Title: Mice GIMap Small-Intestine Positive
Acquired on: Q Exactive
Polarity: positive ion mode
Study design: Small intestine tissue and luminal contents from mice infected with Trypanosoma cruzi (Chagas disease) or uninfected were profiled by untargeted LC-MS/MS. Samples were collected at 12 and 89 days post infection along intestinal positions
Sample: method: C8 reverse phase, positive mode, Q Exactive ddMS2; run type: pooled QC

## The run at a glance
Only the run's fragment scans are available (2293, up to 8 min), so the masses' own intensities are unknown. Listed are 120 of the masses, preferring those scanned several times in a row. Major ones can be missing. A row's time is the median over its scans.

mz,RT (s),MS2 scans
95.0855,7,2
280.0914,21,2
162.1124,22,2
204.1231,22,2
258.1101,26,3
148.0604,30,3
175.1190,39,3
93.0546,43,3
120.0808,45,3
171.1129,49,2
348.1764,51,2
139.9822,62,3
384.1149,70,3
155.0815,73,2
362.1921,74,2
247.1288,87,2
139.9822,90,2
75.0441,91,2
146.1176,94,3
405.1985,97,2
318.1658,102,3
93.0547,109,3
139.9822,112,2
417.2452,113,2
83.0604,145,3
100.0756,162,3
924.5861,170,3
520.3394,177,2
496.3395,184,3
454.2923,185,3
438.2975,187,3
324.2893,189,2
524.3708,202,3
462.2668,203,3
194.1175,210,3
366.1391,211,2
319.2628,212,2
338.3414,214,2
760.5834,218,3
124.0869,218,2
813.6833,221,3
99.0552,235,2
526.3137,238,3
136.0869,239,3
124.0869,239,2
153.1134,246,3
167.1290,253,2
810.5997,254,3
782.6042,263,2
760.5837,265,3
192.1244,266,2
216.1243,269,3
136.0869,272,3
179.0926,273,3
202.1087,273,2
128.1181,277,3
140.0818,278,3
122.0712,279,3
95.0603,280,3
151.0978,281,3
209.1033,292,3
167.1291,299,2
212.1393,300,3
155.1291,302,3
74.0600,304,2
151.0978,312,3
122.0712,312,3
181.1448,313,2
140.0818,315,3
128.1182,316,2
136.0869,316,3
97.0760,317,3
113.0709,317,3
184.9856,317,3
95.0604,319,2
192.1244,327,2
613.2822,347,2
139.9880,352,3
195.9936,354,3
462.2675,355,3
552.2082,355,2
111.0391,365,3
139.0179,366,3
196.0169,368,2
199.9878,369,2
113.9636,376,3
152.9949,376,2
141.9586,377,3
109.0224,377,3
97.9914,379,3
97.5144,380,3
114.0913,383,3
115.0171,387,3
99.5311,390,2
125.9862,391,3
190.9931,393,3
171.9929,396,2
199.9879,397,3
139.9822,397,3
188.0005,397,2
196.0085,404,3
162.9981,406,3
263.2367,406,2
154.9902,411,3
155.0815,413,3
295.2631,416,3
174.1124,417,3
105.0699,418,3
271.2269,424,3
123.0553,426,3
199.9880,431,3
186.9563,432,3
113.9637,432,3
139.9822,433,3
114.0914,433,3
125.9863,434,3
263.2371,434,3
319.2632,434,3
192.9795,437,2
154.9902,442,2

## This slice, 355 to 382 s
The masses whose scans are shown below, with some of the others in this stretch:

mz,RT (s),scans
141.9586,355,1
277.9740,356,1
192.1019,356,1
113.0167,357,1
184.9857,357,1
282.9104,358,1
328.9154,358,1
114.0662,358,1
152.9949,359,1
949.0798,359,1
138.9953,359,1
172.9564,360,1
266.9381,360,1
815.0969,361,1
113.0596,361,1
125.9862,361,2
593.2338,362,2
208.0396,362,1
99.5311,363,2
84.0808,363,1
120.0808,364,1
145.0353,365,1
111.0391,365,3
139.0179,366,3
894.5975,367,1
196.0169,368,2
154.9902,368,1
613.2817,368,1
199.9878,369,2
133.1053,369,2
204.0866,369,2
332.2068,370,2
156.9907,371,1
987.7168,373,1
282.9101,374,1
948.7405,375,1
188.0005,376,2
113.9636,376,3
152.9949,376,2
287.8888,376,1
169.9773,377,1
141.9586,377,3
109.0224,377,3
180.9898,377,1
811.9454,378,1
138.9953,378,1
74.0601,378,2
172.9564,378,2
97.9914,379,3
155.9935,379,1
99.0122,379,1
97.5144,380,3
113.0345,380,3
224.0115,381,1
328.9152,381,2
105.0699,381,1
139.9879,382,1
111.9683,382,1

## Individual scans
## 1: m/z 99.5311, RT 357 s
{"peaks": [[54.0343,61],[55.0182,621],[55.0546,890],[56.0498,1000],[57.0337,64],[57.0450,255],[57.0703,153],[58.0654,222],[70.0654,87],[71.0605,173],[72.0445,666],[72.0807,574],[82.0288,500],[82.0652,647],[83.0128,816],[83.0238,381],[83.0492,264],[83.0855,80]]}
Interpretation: Unassigned.

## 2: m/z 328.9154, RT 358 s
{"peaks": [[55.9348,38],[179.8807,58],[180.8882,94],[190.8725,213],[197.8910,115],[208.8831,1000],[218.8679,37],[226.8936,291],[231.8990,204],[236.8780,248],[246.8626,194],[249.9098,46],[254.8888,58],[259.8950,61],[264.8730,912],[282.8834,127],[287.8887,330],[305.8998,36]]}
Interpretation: Likely inorganic or metal-containing ion.

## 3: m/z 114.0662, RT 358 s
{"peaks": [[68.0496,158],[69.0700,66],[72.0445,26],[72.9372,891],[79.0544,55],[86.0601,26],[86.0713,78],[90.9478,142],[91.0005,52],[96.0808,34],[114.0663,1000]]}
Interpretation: Ion formula probably C4H8N3O+.

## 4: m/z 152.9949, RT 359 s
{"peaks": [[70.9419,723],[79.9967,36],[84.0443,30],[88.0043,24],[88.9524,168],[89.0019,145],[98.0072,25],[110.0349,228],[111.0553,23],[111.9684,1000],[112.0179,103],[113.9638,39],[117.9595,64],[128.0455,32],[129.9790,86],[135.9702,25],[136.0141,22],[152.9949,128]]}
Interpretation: Likely inorganic or metal-containing ion. A better scan would help confirm this.

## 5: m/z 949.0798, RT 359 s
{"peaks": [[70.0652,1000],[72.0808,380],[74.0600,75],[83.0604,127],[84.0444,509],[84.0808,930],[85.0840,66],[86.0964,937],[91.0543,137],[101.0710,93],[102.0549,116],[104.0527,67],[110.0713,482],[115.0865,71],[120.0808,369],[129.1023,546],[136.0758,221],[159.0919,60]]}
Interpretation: By mass alone: 159.0919 C10H11N2+, 136.0758 C8H10NO+, 129.1023 C6H13N2O+, 120.0808 C8H10N+, 115.0865 C5H11N2O+, 110.0713 C5H8N3+, 102.0549 C4H8NO2+, 101.0710 C4H9N2O+, 91.0543 C7H7+, 86.0964 C5H12N+, 84.0808 C5H10N+, 84.0444 C4H6NO+, 83.0604 C4H7N2+, 74.0600 C3H8NO+, 72.0808 C4H10N+, 70.0652 C4H8N+. Commonly read as 136.0758 (tyrosine immonium), 120.0808 (phenylalanine immonium), 110.0713 (histidine immonium), though other structures fit.

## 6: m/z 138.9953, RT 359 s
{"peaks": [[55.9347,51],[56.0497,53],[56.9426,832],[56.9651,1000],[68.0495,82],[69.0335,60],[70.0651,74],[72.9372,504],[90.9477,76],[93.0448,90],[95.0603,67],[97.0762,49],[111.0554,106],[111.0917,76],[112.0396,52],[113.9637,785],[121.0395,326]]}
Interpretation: Likely inorganic or metal-containing ion.

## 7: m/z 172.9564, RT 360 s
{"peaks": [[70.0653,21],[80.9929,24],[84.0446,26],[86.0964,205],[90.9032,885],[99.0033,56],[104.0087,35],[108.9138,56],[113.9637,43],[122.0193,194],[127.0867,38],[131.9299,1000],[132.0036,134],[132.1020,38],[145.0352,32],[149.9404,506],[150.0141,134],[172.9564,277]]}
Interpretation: Likely inorganic or metal-containing ion.

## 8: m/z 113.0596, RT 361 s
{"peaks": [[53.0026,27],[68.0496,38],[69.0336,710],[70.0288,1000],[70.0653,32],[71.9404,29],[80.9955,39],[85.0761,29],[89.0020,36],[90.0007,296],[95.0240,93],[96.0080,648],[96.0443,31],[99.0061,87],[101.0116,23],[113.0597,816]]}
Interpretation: Ion formula C6H9O2+; adduct and structure open.

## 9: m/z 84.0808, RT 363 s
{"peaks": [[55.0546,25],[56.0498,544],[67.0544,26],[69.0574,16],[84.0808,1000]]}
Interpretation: Ion formula C5H10N+; adduct and structure open. A better scan would help confirm this.
Assigned peaks: m/z 55.0546 C4H7+ (loss of CH3N); m/z 56.0498 C3H6N+ (loss of C2H4); m/z 67.0544 C5H7+ (loss of NH3); m/z 84.0808 precursor

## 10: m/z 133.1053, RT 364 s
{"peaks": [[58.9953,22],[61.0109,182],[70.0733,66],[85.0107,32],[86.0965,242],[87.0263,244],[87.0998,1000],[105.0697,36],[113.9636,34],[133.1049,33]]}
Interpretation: Precursor loses CH2O2 to 87.0998.

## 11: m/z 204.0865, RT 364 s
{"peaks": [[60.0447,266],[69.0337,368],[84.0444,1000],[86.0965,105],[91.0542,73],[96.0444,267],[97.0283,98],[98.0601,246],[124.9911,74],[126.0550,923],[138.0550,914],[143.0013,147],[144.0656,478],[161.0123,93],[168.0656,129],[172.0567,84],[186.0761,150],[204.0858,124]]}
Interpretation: Likely N-acetylglucosamine, CC(=O)NC1C(O)OC(CO)C(O)C1O or a close isomer (C8H15NO6, [M+H-H2O]+). Likely class: Organooxygen compounds.
Assigned peaks: m/z 60.0447 C2H6NO+; m/z 69.0337 C4H5O+; m/z 84.0444 C4H6NO+; m/z 86.0965 C5H12N+; m/z 91.0542 C7H7+; m/z 96.0444 C5H6NO+; m/z 97.0283 C5H5O2+; m/z 98.0601 C5H8NO+; m/z 126.0550 C6H8NO2+ (loss of C2H6O3); m/z 138.0550 C7H8NO2+; m/z 144.0656 C6H10NO3+ (loss of C2H4O2); m/z 168.0656 C8H10NO3+ (loss of 2 H2O); m/z 186.0761 C8H12NO4+ (loss of H2O); m/z 204.0858 precursor
Ranked candidates for C8H15NO6 [M+H-H2O]+: N-acetylglucosamine, CC(=O)NC1C(O)OC(CO)C(O)C1O, p=22%; N-Acetyl-D-Mannosamine, CC(=O)NC(C=O)C(O)C(O)C(O)CO, p=5%; not listed, p=73%

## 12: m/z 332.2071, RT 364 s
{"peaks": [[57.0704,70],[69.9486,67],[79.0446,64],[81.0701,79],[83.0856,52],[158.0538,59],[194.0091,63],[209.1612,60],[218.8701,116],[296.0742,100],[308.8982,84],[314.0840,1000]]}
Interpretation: By mass alone: 83.0856 C6H11+, 81.0701 C6H9+, 57.0704 C4H9+.

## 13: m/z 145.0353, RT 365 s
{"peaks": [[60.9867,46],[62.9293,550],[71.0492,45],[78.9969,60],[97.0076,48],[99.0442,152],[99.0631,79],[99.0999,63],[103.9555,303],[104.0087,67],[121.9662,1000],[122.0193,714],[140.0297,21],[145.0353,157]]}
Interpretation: Likely inorganic or metal-containing ion. A better scan would help confirm this.

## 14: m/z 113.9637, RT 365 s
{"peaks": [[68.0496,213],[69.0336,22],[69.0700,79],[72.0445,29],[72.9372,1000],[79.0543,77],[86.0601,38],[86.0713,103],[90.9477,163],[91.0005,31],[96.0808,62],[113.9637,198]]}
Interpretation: Probably not a sample metabolite as such: iron adduct ion, FeC2H4NO+.

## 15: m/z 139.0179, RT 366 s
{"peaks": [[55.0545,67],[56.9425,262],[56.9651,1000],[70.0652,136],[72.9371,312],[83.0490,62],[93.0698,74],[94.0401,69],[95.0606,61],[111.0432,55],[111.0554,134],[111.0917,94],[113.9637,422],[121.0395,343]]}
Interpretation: Likely inorganic or metal-containing ion. A better scan would help confirm this.

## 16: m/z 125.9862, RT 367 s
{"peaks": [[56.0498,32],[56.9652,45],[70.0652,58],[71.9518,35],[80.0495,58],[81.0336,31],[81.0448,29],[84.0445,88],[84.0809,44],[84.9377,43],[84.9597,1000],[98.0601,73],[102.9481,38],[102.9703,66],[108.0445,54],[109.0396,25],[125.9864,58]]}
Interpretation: Probably not a sample metabolite as such: calcium adduct ion, CaC3H4NO2+.

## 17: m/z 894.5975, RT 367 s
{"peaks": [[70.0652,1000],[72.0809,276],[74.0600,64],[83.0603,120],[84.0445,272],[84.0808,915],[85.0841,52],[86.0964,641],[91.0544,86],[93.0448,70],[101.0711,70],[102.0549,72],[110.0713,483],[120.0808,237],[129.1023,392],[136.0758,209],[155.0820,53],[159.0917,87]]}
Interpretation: By mass alone: 159.0917 C10H11N2+, 155.0820 C7H11N2O2+, 136.0758 C8H10NO+, 129.1023 C6H13N2O+, 120.0808 C8H10N+, 110.0713 C5H8N3+, 102.0549 C4H8NO2+, 101.0711 C4H9N2O+, 93.0448 C5H5N2+, 91.0544 C7H7+, 86.0964 C5H12N+, 84.0808 C5H10N+, 84.0445 C4H6NO+, 83.0603 C4H7N2+, 74.0600 C3H8NO+, 72.0809 C4H10N+, 70.0652 C4H8N+. Commonly read as 136.0758 (tyrosine immonium), 120.0808 (phenylalanine immonium), 110.0713 (histidine immonium), though other structures fit.

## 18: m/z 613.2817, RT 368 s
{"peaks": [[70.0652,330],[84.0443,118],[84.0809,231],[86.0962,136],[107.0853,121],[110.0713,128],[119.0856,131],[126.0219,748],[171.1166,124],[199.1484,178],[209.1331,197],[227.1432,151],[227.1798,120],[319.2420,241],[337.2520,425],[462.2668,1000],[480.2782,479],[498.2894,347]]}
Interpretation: Ion formula C26H49N2O10S2+; adduct and structure open. Likely class: Steroids and steroid derivatives.
Assigned peaks: m/z 70.0652 C4H8N+; m/z 84.0443 C4H6NO+; m/z 84.0809 C5H10N+; m/z 86.0962 C5H12N+; m/z 107.0853 C8H11+; m/z 119.0856 C9H11+; m/z 126.0219 C2H8NO3S+; m/z 171.1166 C13H15+; m/z 199.1484 C15H19+; m/z 209.1331 C16H17+; m/z 227.1432 C16H19O+; m/z 227.1798 C17H23+

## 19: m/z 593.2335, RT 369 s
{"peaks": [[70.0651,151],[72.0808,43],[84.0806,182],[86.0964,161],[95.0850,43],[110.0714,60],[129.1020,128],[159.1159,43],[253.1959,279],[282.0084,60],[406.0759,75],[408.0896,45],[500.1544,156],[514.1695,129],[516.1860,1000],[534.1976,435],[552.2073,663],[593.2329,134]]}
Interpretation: Ranked ion formulas (unconfirmed): C28H37N2O12+, score 0.49. By mass alone: 129.1020 C6H13N2O+, 110.0714 C5H8N3+, 86.0964 C5H12N+, 84.0806 C5H10N+, 70.0651 C4H8N+. Commonly read as 86.0964 (leucine or isoleucine immonium), 84.0806 (lysine or pipecolate immonium), 70.0651 (proline immonium), though other structures fit.

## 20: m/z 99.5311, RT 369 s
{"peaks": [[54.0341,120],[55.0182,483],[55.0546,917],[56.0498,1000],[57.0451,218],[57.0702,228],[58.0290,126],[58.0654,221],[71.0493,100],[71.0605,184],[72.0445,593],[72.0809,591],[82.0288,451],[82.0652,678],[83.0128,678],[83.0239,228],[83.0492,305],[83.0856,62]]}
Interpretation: No annotation.

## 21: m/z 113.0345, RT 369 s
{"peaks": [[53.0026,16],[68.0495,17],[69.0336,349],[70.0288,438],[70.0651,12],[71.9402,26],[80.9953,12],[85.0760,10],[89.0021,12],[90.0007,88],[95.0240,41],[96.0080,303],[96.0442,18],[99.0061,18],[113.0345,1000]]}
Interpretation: [M+H]+ of C4H4N2O2; a weak lead is Uracil, O=c1cc[nH]c(=O)[nH]1 or something close to it. Likely class: Diazines.
Assigned peaks: m/z 70.0288 C3H4NO+ (loss of HNCO); m/z 95.0240 C4H3N2O+ (loss of H2O); m/z 96.0080 C4H2NO2+ (loss of NH3); m/z 113.0345 precursor
Ranked candidates for C4H4N2O2 [M+H]+: Uracil, O=c1cc[nH]c(=O)[nH]1, p=41%; not listed, p=59%

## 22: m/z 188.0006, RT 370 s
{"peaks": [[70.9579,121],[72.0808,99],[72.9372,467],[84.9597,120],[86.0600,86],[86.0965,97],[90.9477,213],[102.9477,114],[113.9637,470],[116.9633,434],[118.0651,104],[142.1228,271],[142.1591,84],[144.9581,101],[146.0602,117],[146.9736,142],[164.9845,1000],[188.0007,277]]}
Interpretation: Likely inorganic or metal-containing ion.

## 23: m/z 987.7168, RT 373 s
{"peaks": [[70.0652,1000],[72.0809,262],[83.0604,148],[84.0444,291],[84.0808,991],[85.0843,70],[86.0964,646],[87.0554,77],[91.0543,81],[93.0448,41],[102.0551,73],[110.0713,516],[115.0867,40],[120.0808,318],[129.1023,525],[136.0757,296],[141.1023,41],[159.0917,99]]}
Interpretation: By mass alone: 159.0917 C10H11N2+, 136.0757 C8H10NO+, 129.1023 C6H13N2O+, 120.0808 C8H10N+, 110.0713 C5H8N3+, 102.0551 C4H8NO2+, 91.0543 C7H7+, 87.0554 C3H7N2O+, 86.0964 C5H12N+, 84.0808 C5H10N+, 84.0444 C4H6NO+, 83.0604 C4H7N2+, 72.0809 C4H10N+, 70.0652 C4H8N+. Commonly read as 136.0757 (tyrosine immonium), 120.0808 (phenylalanine immonium), 110.0713 (histidine immonium), though other structures fit.

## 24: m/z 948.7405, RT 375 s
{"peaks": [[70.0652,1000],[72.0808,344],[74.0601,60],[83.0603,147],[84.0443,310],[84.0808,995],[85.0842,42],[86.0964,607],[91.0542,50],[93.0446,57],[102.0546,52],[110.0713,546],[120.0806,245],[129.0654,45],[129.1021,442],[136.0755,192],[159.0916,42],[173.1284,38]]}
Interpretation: By mass alone: 136.0755 C8H10NO+, 129.1021 C6H13N2O+, 120.0806 C8H10N+, 110.0713 C5H8N3+, 102.0546 C4H8NO2+, 93.0446 C5H5N2+, 86.0964 C5H12N+, 84.0808 C5H10N+, 84.0443 C4H6NO+, 83.0603 C4H7N2+, 74.0601 C3H8NO+, 72.0808 C4H10N+, 70.0652 C4H8N+. Commonly read as 136.0755 (tyrosine immonium), 120.0806 (phenylalanine immonium), 110.0713 (histidine immonium), though other structures fit.

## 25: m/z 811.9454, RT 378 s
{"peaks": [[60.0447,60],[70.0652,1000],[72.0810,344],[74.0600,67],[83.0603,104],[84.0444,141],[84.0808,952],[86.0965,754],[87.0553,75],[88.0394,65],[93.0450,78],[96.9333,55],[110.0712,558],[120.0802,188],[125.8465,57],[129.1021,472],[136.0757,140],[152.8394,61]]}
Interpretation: By mass alone: 136.0757 C8H10NO+, 129.1021 C6H13N2O+, 120.0802 C8H10N+, 110.0712 C5H8N3+, 93.0450 C5H5N2+, 88.0394 C3H6NO2+, 87.0553 C3H7N2O+, 86.0965 C5H12N+, 84.0808 C5H10N+, 84.0444 C4H6NO+, 83.0603 C4H7N2+, 74.0600 C3H8NO+, 72.0810 C4H10N+, 70.0652 C4H8N+, 60.0447 C2H6NO+. Commonly read as 120.0802 (phenylalanine immonium), 110.0712 (histidine immonium), 86.0965 (leucine or isoleucine immonium), though other structures fit.

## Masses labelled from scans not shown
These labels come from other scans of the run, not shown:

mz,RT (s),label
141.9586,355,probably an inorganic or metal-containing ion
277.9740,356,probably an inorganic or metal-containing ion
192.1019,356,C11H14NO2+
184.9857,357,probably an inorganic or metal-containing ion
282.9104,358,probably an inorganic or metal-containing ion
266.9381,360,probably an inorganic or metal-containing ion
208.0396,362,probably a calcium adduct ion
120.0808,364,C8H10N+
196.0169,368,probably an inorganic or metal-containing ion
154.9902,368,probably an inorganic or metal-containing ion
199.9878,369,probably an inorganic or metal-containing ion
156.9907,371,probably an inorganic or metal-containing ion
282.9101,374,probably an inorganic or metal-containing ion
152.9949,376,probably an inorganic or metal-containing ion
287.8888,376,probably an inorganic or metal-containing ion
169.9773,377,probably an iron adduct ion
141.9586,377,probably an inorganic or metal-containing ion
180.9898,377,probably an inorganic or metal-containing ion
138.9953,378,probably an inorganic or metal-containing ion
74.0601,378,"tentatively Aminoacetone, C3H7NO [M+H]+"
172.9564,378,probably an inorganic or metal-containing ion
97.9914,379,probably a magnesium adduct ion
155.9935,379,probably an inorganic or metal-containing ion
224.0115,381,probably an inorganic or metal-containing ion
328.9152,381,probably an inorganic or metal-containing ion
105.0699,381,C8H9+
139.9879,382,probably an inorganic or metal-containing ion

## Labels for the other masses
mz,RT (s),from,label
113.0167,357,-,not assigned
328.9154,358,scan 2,probably an inorganic or metal-containing ion
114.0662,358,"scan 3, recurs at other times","tentatively C4H8N3O+ (perhaps background, or a peak's tail)"
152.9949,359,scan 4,probably an inorganic or metal-containing ion
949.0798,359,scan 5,not assigned
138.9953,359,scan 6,probably an inorganic or metal-containing ion
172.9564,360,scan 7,probably an inorganic or metal-containing ion
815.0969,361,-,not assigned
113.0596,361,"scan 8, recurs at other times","probably C6H9O2+ (perhaps background, or a peak's tail)"
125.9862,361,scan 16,probably a calcium adduct ion
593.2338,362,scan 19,not assigned
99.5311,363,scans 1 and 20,not assigned
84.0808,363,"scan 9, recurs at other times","probably C5H10N+ (perhaps background, or a peak's tail)"
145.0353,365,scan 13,probably an inorganic or metal-containing ion
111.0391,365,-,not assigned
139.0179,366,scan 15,probably an inorganic or metal-containing ion
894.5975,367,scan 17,not assigned
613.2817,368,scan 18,C26H49N2O10S2+
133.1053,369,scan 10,not assigned
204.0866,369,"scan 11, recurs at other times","likely N-acetylglucosamine or an isomer, C8H15NO6 [M+H-H2O]+ (perhaps background, or a peak's tail)"
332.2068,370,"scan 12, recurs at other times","not assigned (perhaps background, or a peak's tail)"
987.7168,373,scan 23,not assigned
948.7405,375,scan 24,not assigned
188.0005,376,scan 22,probably an inorganic or metal-containing ion
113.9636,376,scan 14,probably an iron adduct ion
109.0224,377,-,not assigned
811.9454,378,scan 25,not assigned
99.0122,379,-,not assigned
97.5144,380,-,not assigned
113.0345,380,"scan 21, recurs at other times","tentatively Uracil or an isomer, C4H4N2O2 [M+H]+ (perhaps background, or a peak's tail)"
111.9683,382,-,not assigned